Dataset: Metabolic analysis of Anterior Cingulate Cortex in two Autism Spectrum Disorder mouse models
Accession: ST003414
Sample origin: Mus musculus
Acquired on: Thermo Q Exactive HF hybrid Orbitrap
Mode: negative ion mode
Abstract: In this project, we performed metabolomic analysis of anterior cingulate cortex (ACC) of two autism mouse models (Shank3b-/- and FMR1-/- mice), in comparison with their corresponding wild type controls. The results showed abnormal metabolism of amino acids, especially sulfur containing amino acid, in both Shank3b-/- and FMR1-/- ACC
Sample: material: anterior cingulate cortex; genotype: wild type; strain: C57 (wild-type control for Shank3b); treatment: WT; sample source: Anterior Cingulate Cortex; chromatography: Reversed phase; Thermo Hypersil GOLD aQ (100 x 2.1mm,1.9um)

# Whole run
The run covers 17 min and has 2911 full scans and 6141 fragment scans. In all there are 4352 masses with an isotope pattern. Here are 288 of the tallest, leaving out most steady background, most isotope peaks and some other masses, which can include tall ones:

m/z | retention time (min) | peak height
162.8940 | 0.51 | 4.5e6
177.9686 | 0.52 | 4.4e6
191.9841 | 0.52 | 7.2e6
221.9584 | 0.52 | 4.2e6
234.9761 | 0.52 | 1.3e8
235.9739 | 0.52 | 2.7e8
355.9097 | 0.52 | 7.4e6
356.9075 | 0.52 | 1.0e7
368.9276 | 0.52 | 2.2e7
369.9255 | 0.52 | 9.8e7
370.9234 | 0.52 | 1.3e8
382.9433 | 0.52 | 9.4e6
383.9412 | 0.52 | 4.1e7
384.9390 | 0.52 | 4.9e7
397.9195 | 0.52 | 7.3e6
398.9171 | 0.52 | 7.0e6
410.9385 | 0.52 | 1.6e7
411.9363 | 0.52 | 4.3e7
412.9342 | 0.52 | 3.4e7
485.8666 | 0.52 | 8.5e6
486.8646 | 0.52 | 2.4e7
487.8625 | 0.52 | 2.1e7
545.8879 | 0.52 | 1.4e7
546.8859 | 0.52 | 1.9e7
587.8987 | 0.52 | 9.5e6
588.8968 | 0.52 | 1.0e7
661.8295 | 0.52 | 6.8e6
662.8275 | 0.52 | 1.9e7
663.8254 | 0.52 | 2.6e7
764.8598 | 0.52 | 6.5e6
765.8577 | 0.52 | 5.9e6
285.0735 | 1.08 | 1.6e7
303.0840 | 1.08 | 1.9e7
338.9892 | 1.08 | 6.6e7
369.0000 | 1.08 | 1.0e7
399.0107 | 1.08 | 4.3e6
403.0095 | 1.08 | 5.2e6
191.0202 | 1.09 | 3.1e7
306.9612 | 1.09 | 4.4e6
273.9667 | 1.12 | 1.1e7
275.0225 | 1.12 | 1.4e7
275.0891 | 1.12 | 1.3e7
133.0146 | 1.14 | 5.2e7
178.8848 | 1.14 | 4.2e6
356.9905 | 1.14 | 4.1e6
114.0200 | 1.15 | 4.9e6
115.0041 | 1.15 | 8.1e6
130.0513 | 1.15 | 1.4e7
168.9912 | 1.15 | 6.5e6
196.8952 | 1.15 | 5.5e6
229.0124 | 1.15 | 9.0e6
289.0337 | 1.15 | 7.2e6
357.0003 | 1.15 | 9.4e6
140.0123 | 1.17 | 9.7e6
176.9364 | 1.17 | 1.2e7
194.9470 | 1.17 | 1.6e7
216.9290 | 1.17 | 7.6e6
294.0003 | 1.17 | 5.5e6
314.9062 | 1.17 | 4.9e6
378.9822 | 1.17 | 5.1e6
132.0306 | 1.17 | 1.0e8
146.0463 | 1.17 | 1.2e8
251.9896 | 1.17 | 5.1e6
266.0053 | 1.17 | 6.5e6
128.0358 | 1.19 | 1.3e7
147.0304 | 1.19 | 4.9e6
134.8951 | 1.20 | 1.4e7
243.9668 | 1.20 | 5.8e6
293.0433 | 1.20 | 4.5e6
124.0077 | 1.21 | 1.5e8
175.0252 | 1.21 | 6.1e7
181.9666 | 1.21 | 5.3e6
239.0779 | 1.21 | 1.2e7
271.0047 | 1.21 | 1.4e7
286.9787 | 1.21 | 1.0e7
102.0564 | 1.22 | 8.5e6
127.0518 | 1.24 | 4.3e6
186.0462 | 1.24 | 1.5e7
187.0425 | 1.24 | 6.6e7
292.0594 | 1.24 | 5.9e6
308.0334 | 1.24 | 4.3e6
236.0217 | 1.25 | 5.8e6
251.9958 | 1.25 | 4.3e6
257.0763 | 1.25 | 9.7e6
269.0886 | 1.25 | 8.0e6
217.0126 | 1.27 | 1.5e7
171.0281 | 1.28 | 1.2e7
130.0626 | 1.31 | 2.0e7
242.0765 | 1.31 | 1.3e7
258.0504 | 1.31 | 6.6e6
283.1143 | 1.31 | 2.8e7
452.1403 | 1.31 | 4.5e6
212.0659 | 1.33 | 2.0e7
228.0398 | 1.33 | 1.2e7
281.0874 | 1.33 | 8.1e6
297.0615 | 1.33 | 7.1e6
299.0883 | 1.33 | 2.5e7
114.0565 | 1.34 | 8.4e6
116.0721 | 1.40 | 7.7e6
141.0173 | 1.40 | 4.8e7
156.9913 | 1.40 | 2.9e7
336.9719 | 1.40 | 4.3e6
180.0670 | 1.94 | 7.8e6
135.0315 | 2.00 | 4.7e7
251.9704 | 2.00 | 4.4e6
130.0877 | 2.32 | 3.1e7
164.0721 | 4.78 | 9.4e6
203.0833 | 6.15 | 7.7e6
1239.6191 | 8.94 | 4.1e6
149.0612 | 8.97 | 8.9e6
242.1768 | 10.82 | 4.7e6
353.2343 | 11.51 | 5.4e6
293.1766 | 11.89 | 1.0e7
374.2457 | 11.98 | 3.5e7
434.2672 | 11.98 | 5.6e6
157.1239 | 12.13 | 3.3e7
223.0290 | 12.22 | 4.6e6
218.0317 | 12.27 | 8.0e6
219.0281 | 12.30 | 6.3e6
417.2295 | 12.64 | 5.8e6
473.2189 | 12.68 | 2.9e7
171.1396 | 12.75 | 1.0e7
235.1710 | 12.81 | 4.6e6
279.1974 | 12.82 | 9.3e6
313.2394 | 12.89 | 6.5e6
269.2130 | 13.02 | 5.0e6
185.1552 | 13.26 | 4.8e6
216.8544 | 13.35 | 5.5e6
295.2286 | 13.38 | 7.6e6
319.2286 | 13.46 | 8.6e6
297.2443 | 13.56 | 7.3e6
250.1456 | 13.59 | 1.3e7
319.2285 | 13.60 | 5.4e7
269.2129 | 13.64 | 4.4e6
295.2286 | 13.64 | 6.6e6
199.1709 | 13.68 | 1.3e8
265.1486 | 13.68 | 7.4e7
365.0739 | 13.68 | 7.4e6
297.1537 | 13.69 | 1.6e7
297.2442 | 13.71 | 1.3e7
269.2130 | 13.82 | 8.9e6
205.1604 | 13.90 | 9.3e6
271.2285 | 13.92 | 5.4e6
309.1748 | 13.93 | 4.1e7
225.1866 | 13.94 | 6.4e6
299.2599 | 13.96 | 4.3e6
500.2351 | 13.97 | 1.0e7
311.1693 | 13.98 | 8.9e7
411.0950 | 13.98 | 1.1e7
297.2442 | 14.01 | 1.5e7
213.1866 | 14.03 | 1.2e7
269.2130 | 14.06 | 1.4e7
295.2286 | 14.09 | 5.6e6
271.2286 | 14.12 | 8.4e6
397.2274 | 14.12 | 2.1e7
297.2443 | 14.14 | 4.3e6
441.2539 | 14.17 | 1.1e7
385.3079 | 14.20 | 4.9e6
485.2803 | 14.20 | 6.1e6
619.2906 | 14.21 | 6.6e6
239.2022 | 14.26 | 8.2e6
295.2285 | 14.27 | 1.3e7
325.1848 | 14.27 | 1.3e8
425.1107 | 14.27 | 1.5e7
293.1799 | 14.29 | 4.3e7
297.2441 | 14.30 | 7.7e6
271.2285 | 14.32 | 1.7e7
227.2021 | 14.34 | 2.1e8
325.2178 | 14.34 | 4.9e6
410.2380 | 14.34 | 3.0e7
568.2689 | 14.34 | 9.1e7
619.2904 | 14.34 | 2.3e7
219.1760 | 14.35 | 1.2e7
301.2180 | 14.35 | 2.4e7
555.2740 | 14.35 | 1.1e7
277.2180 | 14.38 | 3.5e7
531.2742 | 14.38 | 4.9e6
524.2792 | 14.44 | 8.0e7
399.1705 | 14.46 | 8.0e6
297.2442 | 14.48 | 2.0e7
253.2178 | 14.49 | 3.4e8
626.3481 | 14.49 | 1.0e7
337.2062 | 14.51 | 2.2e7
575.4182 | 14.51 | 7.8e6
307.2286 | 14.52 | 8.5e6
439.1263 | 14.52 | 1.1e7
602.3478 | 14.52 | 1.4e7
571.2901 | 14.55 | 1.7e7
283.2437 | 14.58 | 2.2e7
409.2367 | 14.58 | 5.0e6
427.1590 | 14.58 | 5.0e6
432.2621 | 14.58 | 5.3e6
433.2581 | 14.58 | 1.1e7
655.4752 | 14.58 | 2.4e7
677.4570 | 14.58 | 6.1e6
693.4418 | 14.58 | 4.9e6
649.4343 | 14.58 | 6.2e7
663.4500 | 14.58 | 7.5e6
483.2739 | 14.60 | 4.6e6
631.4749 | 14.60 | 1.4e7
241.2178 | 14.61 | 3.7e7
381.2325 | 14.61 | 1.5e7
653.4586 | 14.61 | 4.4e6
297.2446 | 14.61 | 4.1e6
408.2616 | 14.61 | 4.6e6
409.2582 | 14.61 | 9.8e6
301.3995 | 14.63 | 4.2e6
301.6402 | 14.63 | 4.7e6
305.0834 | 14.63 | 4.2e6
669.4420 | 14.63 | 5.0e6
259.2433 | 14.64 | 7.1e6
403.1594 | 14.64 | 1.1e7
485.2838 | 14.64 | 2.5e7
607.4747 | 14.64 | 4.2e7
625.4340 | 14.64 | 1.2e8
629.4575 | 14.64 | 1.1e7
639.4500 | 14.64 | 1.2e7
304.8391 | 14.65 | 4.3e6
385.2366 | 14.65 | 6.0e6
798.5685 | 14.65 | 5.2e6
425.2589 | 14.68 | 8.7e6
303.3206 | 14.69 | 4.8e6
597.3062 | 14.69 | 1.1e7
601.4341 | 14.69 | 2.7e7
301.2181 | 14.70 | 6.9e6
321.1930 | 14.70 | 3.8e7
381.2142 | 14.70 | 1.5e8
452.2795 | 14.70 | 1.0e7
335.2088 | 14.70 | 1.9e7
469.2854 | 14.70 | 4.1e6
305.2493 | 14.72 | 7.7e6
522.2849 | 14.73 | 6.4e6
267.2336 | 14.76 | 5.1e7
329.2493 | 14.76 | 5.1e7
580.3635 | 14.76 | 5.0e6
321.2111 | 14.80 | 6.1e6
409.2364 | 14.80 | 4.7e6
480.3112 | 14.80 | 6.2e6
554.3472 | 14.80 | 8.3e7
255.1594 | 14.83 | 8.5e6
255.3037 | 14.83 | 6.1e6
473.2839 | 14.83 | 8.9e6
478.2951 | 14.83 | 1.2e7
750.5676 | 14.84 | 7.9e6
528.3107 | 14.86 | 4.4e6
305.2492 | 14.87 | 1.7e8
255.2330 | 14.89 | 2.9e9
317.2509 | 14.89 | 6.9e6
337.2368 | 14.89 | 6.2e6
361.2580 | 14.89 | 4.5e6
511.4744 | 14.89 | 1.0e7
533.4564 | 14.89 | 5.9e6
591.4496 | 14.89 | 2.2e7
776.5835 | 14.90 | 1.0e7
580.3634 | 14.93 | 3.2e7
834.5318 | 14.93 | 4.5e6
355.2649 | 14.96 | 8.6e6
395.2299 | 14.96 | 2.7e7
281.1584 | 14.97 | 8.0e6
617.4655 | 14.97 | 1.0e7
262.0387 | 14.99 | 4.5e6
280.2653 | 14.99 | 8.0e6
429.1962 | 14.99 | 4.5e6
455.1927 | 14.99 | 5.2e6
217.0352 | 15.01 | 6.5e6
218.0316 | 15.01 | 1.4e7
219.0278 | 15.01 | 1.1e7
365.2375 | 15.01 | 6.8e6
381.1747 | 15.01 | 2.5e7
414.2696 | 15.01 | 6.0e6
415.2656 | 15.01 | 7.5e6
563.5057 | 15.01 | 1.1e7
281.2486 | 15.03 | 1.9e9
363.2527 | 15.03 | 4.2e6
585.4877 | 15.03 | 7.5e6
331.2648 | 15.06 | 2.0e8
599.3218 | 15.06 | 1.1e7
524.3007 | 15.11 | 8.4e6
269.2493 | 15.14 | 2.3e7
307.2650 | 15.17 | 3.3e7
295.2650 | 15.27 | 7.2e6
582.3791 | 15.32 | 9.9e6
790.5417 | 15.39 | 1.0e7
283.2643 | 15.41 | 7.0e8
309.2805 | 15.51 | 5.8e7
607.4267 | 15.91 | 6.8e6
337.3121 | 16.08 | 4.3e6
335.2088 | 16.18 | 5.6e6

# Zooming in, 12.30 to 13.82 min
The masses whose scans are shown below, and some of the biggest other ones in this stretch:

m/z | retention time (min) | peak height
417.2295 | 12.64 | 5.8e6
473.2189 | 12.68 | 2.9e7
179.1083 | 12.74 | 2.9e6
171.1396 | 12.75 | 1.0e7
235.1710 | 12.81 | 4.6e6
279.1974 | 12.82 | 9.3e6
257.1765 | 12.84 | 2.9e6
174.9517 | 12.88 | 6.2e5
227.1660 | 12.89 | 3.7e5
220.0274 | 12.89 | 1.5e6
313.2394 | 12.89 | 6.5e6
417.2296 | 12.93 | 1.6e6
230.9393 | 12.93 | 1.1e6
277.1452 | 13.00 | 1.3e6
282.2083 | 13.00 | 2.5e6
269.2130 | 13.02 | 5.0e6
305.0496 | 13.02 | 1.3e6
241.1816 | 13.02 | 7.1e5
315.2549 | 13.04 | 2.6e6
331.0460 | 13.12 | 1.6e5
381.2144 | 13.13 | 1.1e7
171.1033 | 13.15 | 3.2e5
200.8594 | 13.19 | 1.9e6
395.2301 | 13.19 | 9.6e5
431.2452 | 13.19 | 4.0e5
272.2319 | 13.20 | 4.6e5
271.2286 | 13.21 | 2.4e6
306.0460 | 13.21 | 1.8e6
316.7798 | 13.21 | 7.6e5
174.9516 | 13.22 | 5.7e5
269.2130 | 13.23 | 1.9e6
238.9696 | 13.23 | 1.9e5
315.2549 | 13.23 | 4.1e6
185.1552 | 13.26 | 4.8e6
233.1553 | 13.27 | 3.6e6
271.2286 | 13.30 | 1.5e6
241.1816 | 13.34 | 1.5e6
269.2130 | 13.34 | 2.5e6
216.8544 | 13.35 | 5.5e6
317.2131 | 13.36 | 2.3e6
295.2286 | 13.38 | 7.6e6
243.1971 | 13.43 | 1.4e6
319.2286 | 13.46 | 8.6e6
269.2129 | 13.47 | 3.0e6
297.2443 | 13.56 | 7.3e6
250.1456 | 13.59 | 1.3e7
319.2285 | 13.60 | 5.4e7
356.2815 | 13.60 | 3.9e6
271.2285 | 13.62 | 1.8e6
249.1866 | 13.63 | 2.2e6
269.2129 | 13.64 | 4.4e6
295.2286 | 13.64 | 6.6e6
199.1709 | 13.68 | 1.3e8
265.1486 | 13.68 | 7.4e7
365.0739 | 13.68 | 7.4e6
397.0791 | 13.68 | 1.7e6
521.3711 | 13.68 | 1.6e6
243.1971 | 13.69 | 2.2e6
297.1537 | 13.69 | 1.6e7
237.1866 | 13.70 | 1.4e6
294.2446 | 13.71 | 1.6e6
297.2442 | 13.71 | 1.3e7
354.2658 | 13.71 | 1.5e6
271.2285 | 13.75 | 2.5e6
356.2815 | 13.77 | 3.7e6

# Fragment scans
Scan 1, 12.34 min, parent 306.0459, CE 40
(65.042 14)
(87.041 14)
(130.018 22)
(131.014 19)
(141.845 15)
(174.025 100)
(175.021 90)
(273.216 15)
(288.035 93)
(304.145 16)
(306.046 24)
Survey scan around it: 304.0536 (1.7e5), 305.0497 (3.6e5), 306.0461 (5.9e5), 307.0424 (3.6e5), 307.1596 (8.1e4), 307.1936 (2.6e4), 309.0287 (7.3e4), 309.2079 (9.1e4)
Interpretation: Losses from the precursor: H2O to 288.035. Ranked ion formulas (unconfirmed): C14H10ClFN3O2-, score 0.36. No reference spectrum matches.

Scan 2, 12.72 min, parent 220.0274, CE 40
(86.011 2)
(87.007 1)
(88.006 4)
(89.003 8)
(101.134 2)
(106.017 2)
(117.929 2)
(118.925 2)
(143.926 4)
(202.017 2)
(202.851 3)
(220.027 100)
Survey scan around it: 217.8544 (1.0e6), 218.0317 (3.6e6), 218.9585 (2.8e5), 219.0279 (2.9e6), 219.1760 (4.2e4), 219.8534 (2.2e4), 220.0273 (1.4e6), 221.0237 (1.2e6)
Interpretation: Losses from the precursor: H2O to 202.017. No formula scored well. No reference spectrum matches.

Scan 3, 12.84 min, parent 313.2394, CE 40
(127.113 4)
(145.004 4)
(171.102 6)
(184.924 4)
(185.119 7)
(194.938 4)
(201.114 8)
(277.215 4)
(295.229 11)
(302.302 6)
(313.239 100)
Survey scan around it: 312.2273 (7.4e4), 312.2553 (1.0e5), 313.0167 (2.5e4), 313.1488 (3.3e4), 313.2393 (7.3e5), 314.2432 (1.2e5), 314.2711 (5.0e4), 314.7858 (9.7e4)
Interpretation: Ion C18H33O4-, likely [M-H]- of C18H34O4; structure open. Estimated probability 0.93.
Peak assignments: 313.239: C18H33O4- (precursor); 295.229: C18H31O3- loss of H2O; 201.114: C10H17O4-; 185.119: C10H17O3-; 171.102: C9H15O3-; 127.113: C8H15O-

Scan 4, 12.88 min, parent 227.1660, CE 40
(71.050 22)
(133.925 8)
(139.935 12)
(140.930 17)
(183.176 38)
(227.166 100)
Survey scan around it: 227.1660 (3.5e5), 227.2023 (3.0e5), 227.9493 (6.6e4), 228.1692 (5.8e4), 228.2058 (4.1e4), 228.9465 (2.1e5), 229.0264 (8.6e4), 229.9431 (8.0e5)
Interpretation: Ion C13H23O3-, likely [M-H]- of C13H24O3; structure open. Estimated probability 0.97.
Peak assignments: 227.166: C13H23O3- (precursor); 183.176: C12H23O- loss of CO2; 71.050: C4H7O-
Structure candidates for C13H24O3 [M-H]-, most likely first: 11-oxotridecanoic acid, CCC(=O)CCCCCCCCCC(=O)O 0.23; 4-oxotridecanoic acid, CCCCCCCCCC(=O)CCC(=O)O 0.11; 10-keto tridecanoic acid, CCCC(=O)CCCCCCCCC(=O)O 0.04; 12-keto tridecanoic acid, CC(=O)CCCCCCCCCCC(=O)O 0.03; other 0.59

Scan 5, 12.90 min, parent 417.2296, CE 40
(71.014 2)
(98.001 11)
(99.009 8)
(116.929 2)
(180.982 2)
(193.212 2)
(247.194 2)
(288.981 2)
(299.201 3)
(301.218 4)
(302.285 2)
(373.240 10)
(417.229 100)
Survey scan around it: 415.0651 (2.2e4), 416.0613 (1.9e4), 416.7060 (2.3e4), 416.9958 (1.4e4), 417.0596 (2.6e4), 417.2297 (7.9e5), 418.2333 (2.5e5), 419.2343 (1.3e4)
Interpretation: Ion C24H33O6-, likely [M-H]- of C24H34O6; structure open. Estimated probability 0.95.
Peak assignments: 417.229: C24H33O6- (precursor); 373.240: C23H33O4- loss of CO2; 301.218: C20H29O2-; 99.009: C4H3O3-; 98.001: C4H2O3-•; 71.014: C3H3O2-
Structure candidates for C24H34O6 [M-H]-, most likely first: CC(C)C1=CC23CCC4C(C)(C(=O)O)CCCC4(C)C2CC1C(C(=O)O)C3C(=O)O 0.43; CC(C)C1=CC23CCC4C(C)(C(=O)O)CCCC4(C)C2CC1C(OC=O)C3C(=O)O 0.05; other 0.52

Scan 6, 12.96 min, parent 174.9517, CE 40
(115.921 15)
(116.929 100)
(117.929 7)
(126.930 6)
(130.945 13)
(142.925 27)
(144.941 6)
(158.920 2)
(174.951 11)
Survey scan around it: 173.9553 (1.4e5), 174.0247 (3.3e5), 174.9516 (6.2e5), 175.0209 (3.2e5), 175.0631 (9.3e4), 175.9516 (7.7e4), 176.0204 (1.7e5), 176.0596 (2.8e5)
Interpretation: Likely inorganic or metal-containing ion. Estimated probability 0.80.

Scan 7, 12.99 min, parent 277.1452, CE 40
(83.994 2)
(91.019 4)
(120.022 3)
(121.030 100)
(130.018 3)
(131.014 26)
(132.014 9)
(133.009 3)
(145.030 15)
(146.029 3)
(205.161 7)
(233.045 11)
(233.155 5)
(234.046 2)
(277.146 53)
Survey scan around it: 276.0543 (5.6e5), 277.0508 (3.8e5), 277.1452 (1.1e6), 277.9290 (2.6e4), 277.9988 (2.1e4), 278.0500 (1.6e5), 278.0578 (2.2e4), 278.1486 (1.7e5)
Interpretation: Ion C16H21O4-, likely [M-H]- of C16H22O4; structure open. Estimated probability 0.99. Class: Benzene and substituted derivatives.
Peak assignments: 277.146: C16H21O4- (precursor); 233.155: C15H21O2- loss of CO2; 205.161: C14H21O- loss of C2O3; 145.030: C9H5O2-; 121.030: C7H5O2-
Structure candidates for C16H22O4 [M-H]-, most likely first: Mono(2-ethylhexyl) terephthalate, CCCCC(CC)COC(=O)c1ccc(C(=O)O)cc1 0.29; 3-(2-ethylhexoxycarbonyl)benzoic acid, CCCCC(CC)COC(=O)c1cccc(C(=O)O)c1 0.05; 4-octoxycarbonylbenzoic acid, CCCCCCCCOC(=O)c1ccc(C(=O)O)cc1 0.04; other 0.62

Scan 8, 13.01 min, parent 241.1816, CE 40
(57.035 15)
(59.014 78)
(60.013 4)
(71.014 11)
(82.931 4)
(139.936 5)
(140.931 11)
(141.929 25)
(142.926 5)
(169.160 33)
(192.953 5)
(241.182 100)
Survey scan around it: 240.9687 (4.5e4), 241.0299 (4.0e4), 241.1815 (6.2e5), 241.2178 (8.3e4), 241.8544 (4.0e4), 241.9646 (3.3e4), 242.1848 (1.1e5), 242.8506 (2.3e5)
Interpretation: Ion C14H25O3-, likely [M-H]- of C14H26O3; structure open. Estimated probability 0.99. Class: Fatty Acyls.
Peak assignments: 241.182: C14H25O3- (precursor); 169.160: C11H21O- loss of C3H4O2; 71.014: C3H3O2-; 59.014: C2H3O2-; 57.035: C3H5O-
Structure candidates for C14H26O3 [M-H]-, most likely first: 5-oxotetradecanoic acid, CCCCCCCCCC(=O)CCCC(=O)O 0.48; 4,8-dimethyl-7-oxododecanoic acid, CCCCC(C)C(=O)CCC(C)CCC(=O)O 0.09; other 0.43

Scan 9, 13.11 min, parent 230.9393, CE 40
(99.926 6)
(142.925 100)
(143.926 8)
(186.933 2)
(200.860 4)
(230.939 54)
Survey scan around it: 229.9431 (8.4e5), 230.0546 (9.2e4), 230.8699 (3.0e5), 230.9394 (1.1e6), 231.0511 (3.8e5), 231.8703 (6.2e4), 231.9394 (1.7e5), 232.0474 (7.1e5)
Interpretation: Likely inorganic or metal-containing ion. Estimated probability 0.80.

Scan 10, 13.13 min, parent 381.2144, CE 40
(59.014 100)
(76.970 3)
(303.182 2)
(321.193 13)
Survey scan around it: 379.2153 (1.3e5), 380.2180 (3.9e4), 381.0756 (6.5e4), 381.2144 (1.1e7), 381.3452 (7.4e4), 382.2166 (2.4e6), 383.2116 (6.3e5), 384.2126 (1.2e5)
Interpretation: Losses from the precursor: C2H4O2 to 321.193. Ranked ion formulas (unconfirmed): C17H33O9-, score 0.89. Under C17H33O9-: peaks explained: 321.193 C15H29O7-, 59.014 C2H3O2-. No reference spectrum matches.

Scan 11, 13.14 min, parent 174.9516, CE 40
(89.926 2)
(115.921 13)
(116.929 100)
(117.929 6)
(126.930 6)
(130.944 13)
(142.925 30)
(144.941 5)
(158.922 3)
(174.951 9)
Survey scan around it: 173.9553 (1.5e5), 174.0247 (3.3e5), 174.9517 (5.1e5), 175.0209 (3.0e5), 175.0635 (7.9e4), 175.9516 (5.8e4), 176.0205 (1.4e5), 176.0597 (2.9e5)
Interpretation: Likely inorganic or metal-containing ion. Estimated probability 0.80.

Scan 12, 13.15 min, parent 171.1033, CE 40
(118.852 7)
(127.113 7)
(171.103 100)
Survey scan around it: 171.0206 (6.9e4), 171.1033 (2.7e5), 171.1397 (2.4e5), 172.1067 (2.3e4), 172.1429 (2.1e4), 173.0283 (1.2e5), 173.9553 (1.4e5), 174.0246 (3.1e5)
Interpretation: Ion formula C9H15O3-; adduct and structure open. This scan alone may not settle the call. Estimated probability 0.95. The spectrum may be mixed.
Peak assignments: 171.103: C9H15O3- (precursor); 127.113: C8H15O- loss of CO2

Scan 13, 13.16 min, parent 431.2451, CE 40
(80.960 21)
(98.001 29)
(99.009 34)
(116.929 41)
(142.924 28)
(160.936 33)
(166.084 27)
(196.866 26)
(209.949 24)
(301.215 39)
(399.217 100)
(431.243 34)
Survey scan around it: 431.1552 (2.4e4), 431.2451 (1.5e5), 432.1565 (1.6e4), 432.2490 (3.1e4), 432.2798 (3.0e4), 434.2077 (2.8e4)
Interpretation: Best ion formula, uncertain: C25H35O6-. This scan alone may not settle the call.

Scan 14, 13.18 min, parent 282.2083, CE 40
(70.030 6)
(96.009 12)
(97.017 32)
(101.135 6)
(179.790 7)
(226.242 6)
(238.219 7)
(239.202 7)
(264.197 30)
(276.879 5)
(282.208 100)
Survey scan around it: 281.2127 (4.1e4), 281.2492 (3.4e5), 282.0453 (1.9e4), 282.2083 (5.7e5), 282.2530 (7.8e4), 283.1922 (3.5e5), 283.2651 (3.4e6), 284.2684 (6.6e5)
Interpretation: Tentatively the lipid FA 16:2;O2 amide (C16H29NO3, [M-H]-). Estimated probability 0.59.
Peak assignments: 282.208: C16H28NO3- (precursor); 264.197: C16H26NO2- loss of H2O; 239.202: C15H27O2- loss of HNCO; 238.219: C15H28NO- loss of CO2; 97.017: C4H3NO2-•; 96.009: C4H2NO2-; 70.030: C3H4NO-

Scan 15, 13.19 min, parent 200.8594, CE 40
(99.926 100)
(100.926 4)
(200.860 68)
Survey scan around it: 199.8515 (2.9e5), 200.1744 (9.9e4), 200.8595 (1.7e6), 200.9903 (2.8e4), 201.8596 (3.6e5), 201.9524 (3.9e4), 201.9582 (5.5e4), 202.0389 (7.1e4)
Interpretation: Likely inorganic or metal-containing ion. This scan alone may not settle the call. Estimated probability 0.78.

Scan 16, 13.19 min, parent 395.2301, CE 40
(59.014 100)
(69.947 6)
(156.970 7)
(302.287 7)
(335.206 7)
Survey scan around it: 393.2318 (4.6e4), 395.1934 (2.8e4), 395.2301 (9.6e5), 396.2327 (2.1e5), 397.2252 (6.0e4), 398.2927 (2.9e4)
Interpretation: Ranked ion formulas (unconfirmed): C18H35O9-, score 0.48. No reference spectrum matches.

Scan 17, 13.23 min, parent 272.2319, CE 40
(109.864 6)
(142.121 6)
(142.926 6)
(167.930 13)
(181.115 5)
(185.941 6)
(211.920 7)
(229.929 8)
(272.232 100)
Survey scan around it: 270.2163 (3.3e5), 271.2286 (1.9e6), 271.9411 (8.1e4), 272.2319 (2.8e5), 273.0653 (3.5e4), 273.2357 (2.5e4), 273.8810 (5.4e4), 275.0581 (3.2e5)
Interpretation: Ion formula C16H31O3-; adduct and structure open. The selected precursor is its M+1 isotope peak.

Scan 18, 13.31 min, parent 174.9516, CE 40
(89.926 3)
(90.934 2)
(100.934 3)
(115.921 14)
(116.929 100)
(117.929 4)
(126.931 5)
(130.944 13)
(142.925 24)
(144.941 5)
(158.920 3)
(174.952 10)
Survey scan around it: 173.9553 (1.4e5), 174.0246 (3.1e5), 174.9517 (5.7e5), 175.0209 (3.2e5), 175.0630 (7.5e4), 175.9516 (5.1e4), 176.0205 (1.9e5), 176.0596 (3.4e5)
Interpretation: Likely inorganic or metal-containing ion. Estimated probability 0.80.

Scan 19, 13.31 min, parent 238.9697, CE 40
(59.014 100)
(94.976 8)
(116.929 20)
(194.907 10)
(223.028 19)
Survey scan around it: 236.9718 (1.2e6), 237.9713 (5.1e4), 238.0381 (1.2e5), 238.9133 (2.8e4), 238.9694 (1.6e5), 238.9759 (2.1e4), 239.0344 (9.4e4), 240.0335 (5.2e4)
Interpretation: Ranked ion formulas (unconfirmed): C6H7O6S2-, score 0.08. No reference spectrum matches. The spectrum may be mixed.

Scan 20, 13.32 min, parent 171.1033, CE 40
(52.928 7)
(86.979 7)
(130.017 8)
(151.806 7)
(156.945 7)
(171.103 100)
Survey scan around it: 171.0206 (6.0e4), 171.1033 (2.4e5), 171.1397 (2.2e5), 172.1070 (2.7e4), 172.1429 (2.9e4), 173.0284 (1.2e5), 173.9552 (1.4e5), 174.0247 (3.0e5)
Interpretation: Best ion formula, uncertain: C9H15O3-. The spectrum may be mixed.

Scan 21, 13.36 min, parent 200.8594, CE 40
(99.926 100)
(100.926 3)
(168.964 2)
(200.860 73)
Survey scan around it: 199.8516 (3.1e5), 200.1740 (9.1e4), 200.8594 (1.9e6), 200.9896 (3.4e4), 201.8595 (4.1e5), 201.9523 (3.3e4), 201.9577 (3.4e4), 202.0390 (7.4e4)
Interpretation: Likely inorganic or metal-containing ion. This scan alone may not settle the call. Estimated probability 0.78.

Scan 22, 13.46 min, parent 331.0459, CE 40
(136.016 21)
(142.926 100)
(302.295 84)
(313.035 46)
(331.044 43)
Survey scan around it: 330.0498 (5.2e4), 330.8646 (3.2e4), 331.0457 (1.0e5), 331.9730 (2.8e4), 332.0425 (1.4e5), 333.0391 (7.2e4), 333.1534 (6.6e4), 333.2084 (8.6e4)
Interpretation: Likely inorganic or metal-containing ion. This scan alone may not settle the call. Estimated probability 0.78.

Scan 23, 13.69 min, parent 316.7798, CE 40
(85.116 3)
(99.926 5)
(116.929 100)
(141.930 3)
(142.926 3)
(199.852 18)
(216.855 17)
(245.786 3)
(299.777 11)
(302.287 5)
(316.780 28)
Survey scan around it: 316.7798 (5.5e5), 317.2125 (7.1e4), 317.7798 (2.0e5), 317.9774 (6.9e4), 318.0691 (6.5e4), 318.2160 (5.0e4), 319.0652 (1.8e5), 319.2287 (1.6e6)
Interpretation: Likely inorganic or metal-containing ion. Estimated probability 0.80.

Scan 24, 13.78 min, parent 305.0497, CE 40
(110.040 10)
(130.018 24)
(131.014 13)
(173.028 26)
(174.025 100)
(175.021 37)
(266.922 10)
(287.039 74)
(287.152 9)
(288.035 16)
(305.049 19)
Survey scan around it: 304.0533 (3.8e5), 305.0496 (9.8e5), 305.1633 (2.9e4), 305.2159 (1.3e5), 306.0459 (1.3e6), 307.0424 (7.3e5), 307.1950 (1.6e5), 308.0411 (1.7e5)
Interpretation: Losses from the precursor: H2O to 287.039. Ranked ion formulas (unconfirmed): C14H11FN2O3P-, score 0.39; C15H11ClFN2O2-, score 0.11. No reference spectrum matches.

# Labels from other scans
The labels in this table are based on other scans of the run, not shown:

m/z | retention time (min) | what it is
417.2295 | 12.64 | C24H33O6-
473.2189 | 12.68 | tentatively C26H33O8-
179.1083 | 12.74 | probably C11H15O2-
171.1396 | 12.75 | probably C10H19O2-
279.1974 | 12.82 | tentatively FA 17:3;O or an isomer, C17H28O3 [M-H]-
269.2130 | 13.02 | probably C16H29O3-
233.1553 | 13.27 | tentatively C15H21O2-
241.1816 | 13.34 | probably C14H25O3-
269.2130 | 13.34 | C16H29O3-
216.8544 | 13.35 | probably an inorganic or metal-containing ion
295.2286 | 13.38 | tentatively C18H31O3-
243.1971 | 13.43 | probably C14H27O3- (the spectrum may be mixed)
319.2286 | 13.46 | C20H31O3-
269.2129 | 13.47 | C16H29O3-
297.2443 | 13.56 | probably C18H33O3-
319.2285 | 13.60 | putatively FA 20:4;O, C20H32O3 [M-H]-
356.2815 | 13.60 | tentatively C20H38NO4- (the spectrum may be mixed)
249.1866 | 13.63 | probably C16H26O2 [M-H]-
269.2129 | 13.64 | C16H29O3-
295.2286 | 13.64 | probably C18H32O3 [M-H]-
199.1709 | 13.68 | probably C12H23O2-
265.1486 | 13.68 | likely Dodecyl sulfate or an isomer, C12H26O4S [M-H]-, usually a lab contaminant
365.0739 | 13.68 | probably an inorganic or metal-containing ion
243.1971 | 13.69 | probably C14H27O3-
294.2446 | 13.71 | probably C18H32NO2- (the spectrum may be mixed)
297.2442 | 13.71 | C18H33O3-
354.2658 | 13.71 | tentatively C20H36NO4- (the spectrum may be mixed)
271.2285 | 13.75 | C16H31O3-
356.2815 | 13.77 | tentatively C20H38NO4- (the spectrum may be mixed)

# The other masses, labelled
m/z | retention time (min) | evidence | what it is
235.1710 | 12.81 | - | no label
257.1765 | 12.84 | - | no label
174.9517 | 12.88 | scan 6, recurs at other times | probably an inorganic or metal-containing ion (perhaps background, or a peak's tail)
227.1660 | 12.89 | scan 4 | probably C13H24O3 [M-H]-
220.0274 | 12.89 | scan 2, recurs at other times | no label (perhaps background, or a peak's tail)
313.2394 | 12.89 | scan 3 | probably C18H34O4 [M-H]-
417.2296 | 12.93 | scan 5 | probably C24H34O6 [M-H]-
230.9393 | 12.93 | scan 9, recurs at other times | probably an inorganic or metal-containing ion (perhaps background, or a peak's tail)
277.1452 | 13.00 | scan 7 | probably C16H22O4 [M-H]-
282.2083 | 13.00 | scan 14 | tentatively FA 16:2;O2 amide, C16H29NO3 [M-H]-
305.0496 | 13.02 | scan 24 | no label
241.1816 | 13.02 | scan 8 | probably C14H26O3 [M-H]-
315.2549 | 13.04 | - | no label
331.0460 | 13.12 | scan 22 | probably an inorganic or metal-containing ion
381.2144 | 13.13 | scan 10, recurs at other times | no label (perhaps background, or a peak's tail)
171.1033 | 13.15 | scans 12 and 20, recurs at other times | probably C9H15O3- (the spectrum may be mixed) (perhaps background, or a peak's tail)
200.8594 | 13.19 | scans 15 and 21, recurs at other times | probably an inorganic or metal-containing ion (perhaps background, or a peak's tail)
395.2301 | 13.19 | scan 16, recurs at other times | no label (perhaps background, or a peak's tail)
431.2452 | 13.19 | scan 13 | tentatively C25H35O6-
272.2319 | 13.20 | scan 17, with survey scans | probably an isotope peak of 271.2286
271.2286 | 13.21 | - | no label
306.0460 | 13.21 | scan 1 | no label
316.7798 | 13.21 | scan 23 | probably an inorganic or metal-containing ion
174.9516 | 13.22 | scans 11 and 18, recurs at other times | probably an inorganic or metal-containing ion (perhaps background, or a peak's tail)
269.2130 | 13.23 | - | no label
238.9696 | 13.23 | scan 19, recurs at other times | no label (perhaps background, or a peak's tail)
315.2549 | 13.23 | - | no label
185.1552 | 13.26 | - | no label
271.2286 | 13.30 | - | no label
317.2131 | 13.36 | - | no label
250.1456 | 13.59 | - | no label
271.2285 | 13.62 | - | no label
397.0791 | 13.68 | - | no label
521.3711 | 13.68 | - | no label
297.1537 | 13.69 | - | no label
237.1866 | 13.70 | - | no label